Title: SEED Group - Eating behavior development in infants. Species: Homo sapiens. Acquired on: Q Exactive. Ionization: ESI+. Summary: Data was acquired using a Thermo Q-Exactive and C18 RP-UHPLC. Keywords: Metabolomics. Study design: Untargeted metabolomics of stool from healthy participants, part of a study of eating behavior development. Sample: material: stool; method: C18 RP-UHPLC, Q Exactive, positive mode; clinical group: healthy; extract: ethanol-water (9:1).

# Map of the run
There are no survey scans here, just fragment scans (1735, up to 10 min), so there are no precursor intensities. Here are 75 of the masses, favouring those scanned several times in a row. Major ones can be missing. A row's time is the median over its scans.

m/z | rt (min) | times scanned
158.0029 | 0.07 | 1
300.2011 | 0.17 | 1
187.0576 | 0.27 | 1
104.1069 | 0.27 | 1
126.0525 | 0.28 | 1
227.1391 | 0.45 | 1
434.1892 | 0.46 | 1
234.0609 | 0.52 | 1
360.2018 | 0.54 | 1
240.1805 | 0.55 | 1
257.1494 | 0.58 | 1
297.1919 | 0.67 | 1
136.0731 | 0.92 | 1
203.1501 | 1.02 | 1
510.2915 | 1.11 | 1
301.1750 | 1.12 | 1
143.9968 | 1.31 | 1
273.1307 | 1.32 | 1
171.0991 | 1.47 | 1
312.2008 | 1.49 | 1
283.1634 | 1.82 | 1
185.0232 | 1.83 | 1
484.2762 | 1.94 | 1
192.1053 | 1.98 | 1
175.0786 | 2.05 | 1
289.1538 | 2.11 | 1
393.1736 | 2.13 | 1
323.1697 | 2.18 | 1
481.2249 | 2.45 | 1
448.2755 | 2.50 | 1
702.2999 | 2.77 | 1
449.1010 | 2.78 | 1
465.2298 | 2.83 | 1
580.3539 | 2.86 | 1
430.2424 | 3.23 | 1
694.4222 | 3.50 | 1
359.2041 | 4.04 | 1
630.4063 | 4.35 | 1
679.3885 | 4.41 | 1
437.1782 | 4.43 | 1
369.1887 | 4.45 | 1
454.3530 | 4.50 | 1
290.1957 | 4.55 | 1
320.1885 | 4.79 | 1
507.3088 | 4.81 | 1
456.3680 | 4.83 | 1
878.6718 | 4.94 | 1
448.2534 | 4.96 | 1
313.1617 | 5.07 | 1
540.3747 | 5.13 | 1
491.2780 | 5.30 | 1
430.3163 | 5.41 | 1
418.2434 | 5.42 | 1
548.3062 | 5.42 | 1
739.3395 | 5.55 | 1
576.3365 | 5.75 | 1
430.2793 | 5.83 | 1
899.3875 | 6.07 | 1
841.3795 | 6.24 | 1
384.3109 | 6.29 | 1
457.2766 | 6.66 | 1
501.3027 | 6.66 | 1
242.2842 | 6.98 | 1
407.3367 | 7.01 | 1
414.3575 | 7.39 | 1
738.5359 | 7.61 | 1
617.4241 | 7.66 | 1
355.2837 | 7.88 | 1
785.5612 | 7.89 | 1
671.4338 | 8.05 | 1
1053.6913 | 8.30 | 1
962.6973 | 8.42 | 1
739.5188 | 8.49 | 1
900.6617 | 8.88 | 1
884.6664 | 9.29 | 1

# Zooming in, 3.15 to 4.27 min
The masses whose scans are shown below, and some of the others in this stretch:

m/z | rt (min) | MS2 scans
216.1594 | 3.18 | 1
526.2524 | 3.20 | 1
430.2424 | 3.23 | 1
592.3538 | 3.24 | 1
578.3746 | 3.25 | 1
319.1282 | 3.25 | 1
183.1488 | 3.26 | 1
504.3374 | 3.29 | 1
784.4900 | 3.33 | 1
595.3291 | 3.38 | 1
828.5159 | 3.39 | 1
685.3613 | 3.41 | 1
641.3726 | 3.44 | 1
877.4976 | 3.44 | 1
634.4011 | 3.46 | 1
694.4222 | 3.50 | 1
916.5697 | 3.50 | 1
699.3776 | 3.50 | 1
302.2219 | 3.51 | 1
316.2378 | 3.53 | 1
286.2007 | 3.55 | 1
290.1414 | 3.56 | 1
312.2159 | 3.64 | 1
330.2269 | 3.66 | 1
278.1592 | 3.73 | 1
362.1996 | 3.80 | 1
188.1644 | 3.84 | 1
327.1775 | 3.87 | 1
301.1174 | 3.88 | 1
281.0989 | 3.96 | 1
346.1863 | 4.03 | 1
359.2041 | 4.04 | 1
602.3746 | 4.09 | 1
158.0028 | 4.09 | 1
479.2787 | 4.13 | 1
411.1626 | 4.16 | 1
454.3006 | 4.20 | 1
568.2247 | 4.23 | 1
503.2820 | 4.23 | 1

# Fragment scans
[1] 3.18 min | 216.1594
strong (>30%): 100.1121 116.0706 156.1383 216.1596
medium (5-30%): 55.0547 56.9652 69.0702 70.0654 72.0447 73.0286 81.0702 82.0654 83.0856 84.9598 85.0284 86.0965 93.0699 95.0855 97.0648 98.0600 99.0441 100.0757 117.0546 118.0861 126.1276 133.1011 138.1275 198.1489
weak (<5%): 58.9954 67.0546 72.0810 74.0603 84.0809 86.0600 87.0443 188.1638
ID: Ion formula C11H22NO3+; adduct and structure open.
Peaks: m/z 55.0547 C4H7+; m/z 67.0546 C5H7+; m/z 69.0702 C5H9+; m/z 70.0654 C4H8N+; m/z 72.0447 C3H6NO+; m/z 72.0810 C4H10N+; m/z 73.0286 C3H5O2+; m/z 74.0603 C3H8NO+; m/z 81.0702 C6H9+; m/z 82.0654 C5H8N+; m/z 83.0856 C6H11+; m/z 84.0809 C5H10N+; m/z 85.0284 C4H5O2+; m/z 86.0600 C4H8NO+; m/z 86.0965 C5H12N+; m/z 87.0443 C4H7O2+; m/z 93.0699 C7H9+; m/z 95.0855 C7H11+; m/z 97.0648 C6H9O+; m/z 98.0600 C5H8NO+; m/z 99.0441 C5H7O2+; m/z 100.0757 C5H10NO+; m/z 100.1121 C6H14N+; m/z 116.0706 C5H10NO2+; m/z 117.0546 C5H9O3+ loss of C6H13N; m/z 118.0861 C5H12NO2+ loss of C6H10O; m/z 126.1276 C8H16N+ loss of C3H6O3; m/z 138.1275 C9H16N+ loss of C2H6O3; m/z 156.1383 C9H18NO+ loss of C2H4O2; m/z 188.1638 C10H22NO2+ loss of CO; m/z 198.1489 C11H20NO2+ loss of H2O; m/z 216.1596 C11H22NO3+ precursor

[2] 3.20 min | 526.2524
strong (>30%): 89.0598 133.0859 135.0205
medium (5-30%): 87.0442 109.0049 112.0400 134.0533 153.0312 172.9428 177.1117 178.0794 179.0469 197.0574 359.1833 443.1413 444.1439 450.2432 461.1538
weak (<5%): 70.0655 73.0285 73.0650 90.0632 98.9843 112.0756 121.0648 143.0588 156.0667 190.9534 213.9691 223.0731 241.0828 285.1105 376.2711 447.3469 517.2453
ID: By mass alone: 112.0400 C5H6NO2+, 89.0598 C4H9O2+, 87.0442 C4H7O2+.

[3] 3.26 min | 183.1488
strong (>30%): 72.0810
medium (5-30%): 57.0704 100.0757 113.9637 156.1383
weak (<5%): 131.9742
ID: Likely formula C10H18N2O ([M+H]+, ion C10H19N2O+).
Peaks: m/z 57.0704 C4H9+; m/z 72.0810 C4H10N+; m/z 100.0757 C5H10NO+ loss of C5H9N; m/z 156.1383 C9H18NO+ loss of HCN

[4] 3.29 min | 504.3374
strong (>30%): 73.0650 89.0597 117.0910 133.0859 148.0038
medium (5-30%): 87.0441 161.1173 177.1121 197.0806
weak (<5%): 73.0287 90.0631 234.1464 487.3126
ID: Ion formula C22H50NO11+; adduct and structure open. Likely class: Organooxygen compounds.
Peaks: m/z 73.0650 C4H9O+; m/z 87.0441 C4H7O2+; m/z 89.0597 C4H9O2+; m/z 117.0910 C6H13O2+; m/z 161.1173 C8H17O3+; m/z 177.1121 C8H17O4+; m/z 197.0806 C10H13O4+

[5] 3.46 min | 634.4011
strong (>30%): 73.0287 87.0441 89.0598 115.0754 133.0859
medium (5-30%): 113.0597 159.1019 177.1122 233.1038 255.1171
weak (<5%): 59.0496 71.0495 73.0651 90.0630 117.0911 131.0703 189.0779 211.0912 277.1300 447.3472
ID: Likely formula C28H56O14 ([M+NH4]+, ion C28H60NO14+).
Ranked candidates for C28H56O14 [M+NH4]+: C=COCCOCCOCCOCCOCCOCCOCCOCCOCCOCCOCCOCCOCCO (in silico) (9%); OCCOCCOCCOCCOCCOCCOCC=CCOCCOCCOCCOCCOCCOCCO (in silico) (4%); CCCC(=O)OCCOCCOCCOCCOCCOCCOCCOCCOCCOCCOCCOCCO (4%); none of these (83%)
Peaks: m/z 73.0287 C3H5O2+; m/z 73.0651 C4H9O+; m/z 87.0441 C4H7O2+; m/z 89.0598 C4H9O2+; m/z 113.0597 C6H9O2+; m/z 115.0754 C6H11O2+; m/z 117.0911 C6H13O2+; m/z 131.0703 C6H11O3+; m/z 159.1019 C8H15O3+; m/z 177.1122 C8H17O4+; m/z 255.1171 C20H15+

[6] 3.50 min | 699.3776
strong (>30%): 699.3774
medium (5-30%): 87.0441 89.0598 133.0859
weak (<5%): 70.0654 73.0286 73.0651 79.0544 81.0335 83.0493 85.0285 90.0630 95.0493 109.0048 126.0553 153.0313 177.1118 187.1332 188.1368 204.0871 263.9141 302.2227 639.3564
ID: Likely formula C30H60O16 ([M+Na]+, ion C30H60NaO16+). Likely class: Organooxygen compounds. Another ion of the same compound would help confirm this.
Peaks: m/z 73.0286 C3H5O2+; m/z 81.0335 C5H5O+; m/z 83.0493 C5H7O+; m/z 87.0441 C4H7O2+; m/z 89.0598 C4H9O2+; m/z 177.1118 C8H17O4+; m/z 187.1332 C10H19O3+; m/z 639.3564 C28H56NaO14+ loss of C2H4O2; m/z 699.3774 C30H60NaO16+ precursor

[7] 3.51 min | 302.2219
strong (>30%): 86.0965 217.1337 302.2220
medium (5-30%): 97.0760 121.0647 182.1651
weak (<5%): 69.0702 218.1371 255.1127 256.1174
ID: Candidate ion formulas, none certain: C18H28N3O+ 0.72. If right, neutral C18H27N3O, [M+H]+. Assuming C18H28N3O+: fragment formulas: 217.1337 C13H17N2O+, 182.1651 C10H20N3+, 121.0647 C8H9O+, 97.0760 C5H9N2+, 86.0965 C5H12N+.

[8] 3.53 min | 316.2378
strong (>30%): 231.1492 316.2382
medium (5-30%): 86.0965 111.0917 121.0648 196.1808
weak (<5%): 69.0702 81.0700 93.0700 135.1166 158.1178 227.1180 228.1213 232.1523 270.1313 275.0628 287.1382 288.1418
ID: Ion formula probably C19H30N3O+.
Peaks: m/z 81.0700 C6H9+; m/z 86.0965 C5H12N+; m/z 93.0700 C7H9+; m/z 111.0917 C6H11N2+; m/z 121.0648 C8H9O+; m/z 196.1808 C11H22N3+; m/z 231.1492 C14H19N2O+ loss of C5H11N; m/z 316.2382 C19H30N3O+ precursor

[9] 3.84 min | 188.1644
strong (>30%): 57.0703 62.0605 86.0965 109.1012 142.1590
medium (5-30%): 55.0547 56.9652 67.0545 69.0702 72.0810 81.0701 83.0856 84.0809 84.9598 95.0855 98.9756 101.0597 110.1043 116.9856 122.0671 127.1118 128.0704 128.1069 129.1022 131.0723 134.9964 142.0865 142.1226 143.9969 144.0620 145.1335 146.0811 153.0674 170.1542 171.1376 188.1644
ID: Likely formula C10H21NO2 ([M+H]+, ion C10H22NO2+).
Ranked candidates for C10H21NO2 [M+H]+: NAE 8:0, CCCCCCCC(=O)NCCO (44%); none of these (56%)
Peaks: m/z 55.0547 C4H7+; m/z 57.0703 C4H9+; m/z 62.0605 C2H8NO+; m/z 67.0545 C5H7+; m/z 69.0702 C5H9+; m/z 72.0810 C4H10N+; m/z 81.0701 C6H9+; m/z 83.0856 C6H11+; m/z 84.0809 C5H10N+; m/z 86.0965 C5H12N+; m/z 95.0855 C7H11+; m/z 101.0597 C5H9O2+ loss of C5H13N; m/z 109.1012 C8H13+; m/z 127.1118 C8H15O+ loss of C2H7NO; m/z 128.1069 C7H14NO+ loss of C3H8O; m/z 142.1226 C8H16NO+ loss of C2H6O; m/z 142.1590 C9H20N+ loss of CH2O2; m/z 170.1542 C10H20NO+ loss of H2O; m/z 171.1376 C10H19O2+ loss of NH3; m/z 188.1644 C10H22NO2+ precursor

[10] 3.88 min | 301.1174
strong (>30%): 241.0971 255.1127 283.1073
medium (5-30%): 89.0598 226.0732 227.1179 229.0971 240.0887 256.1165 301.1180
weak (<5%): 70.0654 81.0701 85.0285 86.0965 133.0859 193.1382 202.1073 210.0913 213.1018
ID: Likely formula C16H16N2O4 ([M+H]+, ion C16H17N2O4+).
Ranked candidates for C16H16N2O4 [M+H]+: C=CC1=C(C)C(=CC2=NC(=O)C(CCC(=O)O)=C2C)NC1=O (10%); none of these (90%)
Peaks: m/z 213.1018 C13H13N2O+ loss of C3H4O3; m/z 226.0732 C13H10N2O2+•; m/z 227.1179 C14H15N2O+ loss of C2H2O3; m/z 229.0971 C13H13N2O2+ loss of C3H4O2; m/z 241.0971 C14H13N2O2+ loss of C2H4O2; m/z 255.1127 C15H15N2O2+ loss of CH2O2; m/z 283.1073 C16H15N2O3+ loss of H2O; m/z 301.1180 C16H17N2O4+ precursor

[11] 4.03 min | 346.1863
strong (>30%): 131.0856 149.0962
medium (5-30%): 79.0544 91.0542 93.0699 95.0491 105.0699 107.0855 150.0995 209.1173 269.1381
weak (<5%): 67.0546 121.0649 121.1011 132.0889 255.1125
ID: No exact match. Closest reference: 2-(hydroxymethyl)-6-(6-hydroxy-6-methyl-3-propan-2-ylcyclohex-3-en-1-yl)oxyoxane-3,4,5-triol, CC(C)C1=CCC(C)(O)C(OC2OC(CO)C(O)C(O)C2O)C1 ([M+NH4]+ 350.2173), shifted by -4.0313 (-H4). Likely C16H24O7, observed as [M+NH4]+. The scaffold is a hypothesis.
Peaks: m/z 67.0546 C5H7+; m/z 79.0544 C6H7+; m/z 91.0542 C7H7+; m/z 93.0699 C7H9+; m/z 105.0699 C8H9+; m/z 107.0855 C8H11+; m/z 131.0856 C10H11+; m/z 149.0962 C10H13O+

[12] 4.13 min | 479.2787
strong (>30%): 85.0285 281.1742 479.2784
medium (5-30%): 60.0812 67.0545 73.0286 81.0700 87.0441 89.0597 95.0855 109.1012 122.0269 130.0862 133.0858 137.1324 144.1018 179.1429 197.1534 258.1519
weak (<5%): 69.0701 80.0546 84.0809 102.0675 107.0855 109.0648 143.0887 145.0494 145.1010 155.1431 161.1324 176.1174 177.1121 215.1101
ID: Candidate ion formulas, none certain: C22H43N2O7S+ 0.10. By mass alone: 137.1324 C10H17+, 109.1012 C8H13+, 95.0855 C7H11+, 89.0597 C4H9O2+, 87.0441 C4H7O2+, 85.0285 C4H5O2+, 81.0700 C6H9+, 73.0286 C3H5O2+, 67.0545 C5H7+, 60.0812 C3H10N+.

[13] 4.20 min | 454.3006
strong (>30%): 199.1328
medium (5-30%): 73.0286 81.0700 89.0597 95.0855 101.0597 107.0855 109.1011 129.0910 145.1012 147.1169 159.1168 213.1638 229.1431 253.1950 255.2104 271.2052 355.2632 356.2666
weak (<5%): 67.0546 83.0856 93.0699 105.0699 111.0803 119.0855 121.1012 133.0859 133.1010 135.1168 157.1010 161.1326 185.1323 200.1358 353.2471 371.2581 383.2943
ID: Candidate ion formulas, none certain: C25H44NO4S+ 0.12. By mass alone: 159.1168 C12H15+, 147.1169 C11H15+, 145.1012 C11H13+, 109.1011 C8H13+, 107.0855 C8H11+, 95.0855 C7H11+, 89.0597 C4H9O2+, 81.0700 C6H9+, 73.0286 C3H5O2+.

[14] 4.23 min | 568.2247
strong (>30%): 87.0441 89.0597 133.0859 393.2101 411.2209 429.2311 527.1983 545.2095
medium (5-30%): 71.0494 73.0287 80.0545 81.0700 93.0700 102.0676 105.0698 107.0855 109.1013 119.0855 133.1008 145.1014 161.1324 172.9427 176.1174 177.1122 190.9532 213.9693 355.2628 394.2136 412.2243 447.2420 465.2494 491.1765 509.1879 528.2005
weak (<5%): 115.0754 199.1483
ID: By mass alone: 161.1324 C12H17+, 145.1014 C11H13+, 119.0855 C9H11+, 109.1013 C8H13+, 107.0855 C8H11+, 105.0698 C8H9+, 93.0700 C7H9+, 89.0597 C4H9O2+, 87.0441 C4H7O2+, 81.0700 C6H9+, 73.0287 C3H5O2+, 71.0494 C4H7O+.

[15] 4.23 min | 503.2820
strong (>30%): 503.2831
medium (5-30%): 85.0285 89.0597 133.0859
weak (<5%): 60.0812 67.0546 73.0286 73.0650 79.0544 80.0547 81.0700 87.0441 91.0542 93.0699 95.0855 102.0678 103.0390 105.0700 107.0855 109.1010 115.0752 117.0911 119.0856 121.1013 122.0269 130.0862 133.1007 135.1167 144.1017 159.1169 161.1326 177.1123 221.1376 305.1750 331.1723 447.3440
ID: Likely formula C23H44O10 ([M+Na]+, ion C23H44NaO10+). Another ion of the same compound would help confirm this.
Peaks: m/z 67.0546 C5H7+; m/z 73.0286 C3H5O2+; m/z 73.0650 C4H9O+; m/z 79.0544 C6H7+; m/z 81.0700 C6H9+; m/z 85.0285 C4H5O2+; m/z 87.0441 C4H7O2+; m/z 89.0597 C4H9O2+; m/z 91.0542 C7H7+; m/z 93.0699 C7H9+; m/z 95.0855 C7H11+; m/z 103.0390 C4H7O3+; m/z 105.0700 C8H9+; m/z 107.0855 C8H11+; m/z 109.1010 C8H13+; m/z 115.0752 C6H11O2+; m/z 117.0911 C6H13O2+; m/z 119.0856 C9H11+; m/z 121.1013 C9H13+; m/z 135.1167 C10H15+; m/z 159.1169 C12H15+; m/z 161.1326 C12H17+; m/z 177.1123 C8H17O4+; m/z 221.1376 C10H21O5+; m/z 331.1723 C14H28NaO7+; m/z 503.2831 C23H44NaO10+ precursor

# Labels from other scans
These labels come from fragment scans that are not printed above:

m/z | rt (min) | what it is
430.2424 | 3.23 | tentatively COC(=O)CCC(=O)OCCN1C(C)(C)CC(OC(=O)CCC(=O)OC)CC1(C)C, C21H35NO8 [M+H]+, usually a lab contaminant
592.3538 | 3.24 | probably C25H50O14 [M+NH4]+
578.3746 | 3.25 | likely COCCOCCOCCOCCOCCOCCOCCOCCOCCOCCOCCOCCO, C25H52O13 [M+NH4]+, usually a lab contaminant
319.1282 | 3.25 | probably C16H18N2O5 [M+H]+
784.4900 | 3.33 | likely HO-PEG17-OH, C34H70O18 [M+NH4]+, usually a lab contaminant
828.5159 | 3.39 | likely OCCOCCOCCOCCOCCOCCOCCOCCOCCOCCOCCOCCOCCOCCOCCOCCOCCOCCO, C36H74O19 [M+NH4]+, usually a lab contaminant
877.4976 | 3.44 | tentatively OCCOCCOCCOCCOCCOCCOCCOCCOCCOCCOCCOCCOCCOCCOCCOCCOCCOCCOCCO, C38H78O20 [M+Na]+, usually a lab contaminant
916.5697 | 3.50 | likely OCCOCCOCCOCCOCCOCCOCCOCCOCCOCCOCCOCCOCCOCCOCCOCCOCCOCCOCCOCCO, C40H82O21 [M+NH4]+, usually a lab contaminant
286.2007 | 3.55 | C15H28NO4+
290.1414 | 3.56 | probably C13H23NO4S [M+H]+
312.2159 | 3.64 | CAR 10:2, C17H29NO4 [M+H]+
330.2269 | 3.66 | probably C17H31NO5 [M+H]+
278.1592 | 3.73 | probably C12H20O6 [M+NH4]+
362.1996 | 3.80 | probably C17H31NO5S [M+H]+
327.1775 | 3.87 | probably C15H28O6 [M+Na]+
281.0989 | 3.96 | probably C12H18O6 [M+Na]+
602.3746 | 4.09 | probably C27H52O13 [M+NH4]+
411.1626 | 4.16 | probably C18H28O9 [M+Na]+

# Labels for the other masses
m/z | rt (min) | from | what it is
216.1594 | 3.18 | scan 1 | C11H22NO3+
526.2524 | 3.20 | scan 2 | unlabelled
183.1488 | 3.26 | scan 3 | probably C10H18N2O [M+H]+
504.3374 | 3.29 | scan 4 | C22H50NO11+
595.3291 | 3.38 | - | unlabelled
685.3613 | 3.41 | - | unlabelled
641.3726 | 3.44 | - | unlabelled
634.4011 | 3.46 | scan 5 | probably C28H56O14 [M+NH4]+
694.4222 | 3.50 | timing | probably [M+NH4]+ of the molecule that gives 699.3776 (C30H60O16)
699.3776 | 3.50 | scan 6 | probably C30H60O16 [M+Na]+
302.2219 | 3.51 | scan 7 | unlabelled
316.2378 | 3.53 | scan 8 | tentatively C19H30N3O+
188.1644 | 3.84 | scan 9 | probably C10H21NO2 [M+H]+
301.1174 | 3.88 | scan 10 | probably C16H16N2O4 [M+H]+
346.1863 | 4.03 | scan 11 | probably C16H24O7 [M+NH4]+
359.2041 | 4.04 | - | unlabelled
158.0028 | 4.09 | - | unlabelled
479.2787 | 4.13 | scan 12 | unlabelled
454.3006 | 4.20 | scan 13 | unlabelled
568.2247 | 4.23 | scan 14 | unlabelled
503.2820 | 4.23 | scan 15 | probably C23H44O10 [M+Na]+

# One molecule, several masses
- At 3.50 min, 2 masses probably come from one molecule, C30H60O16: 699.3776 [M+Na]+ and 694.4222 [M+NH4]+.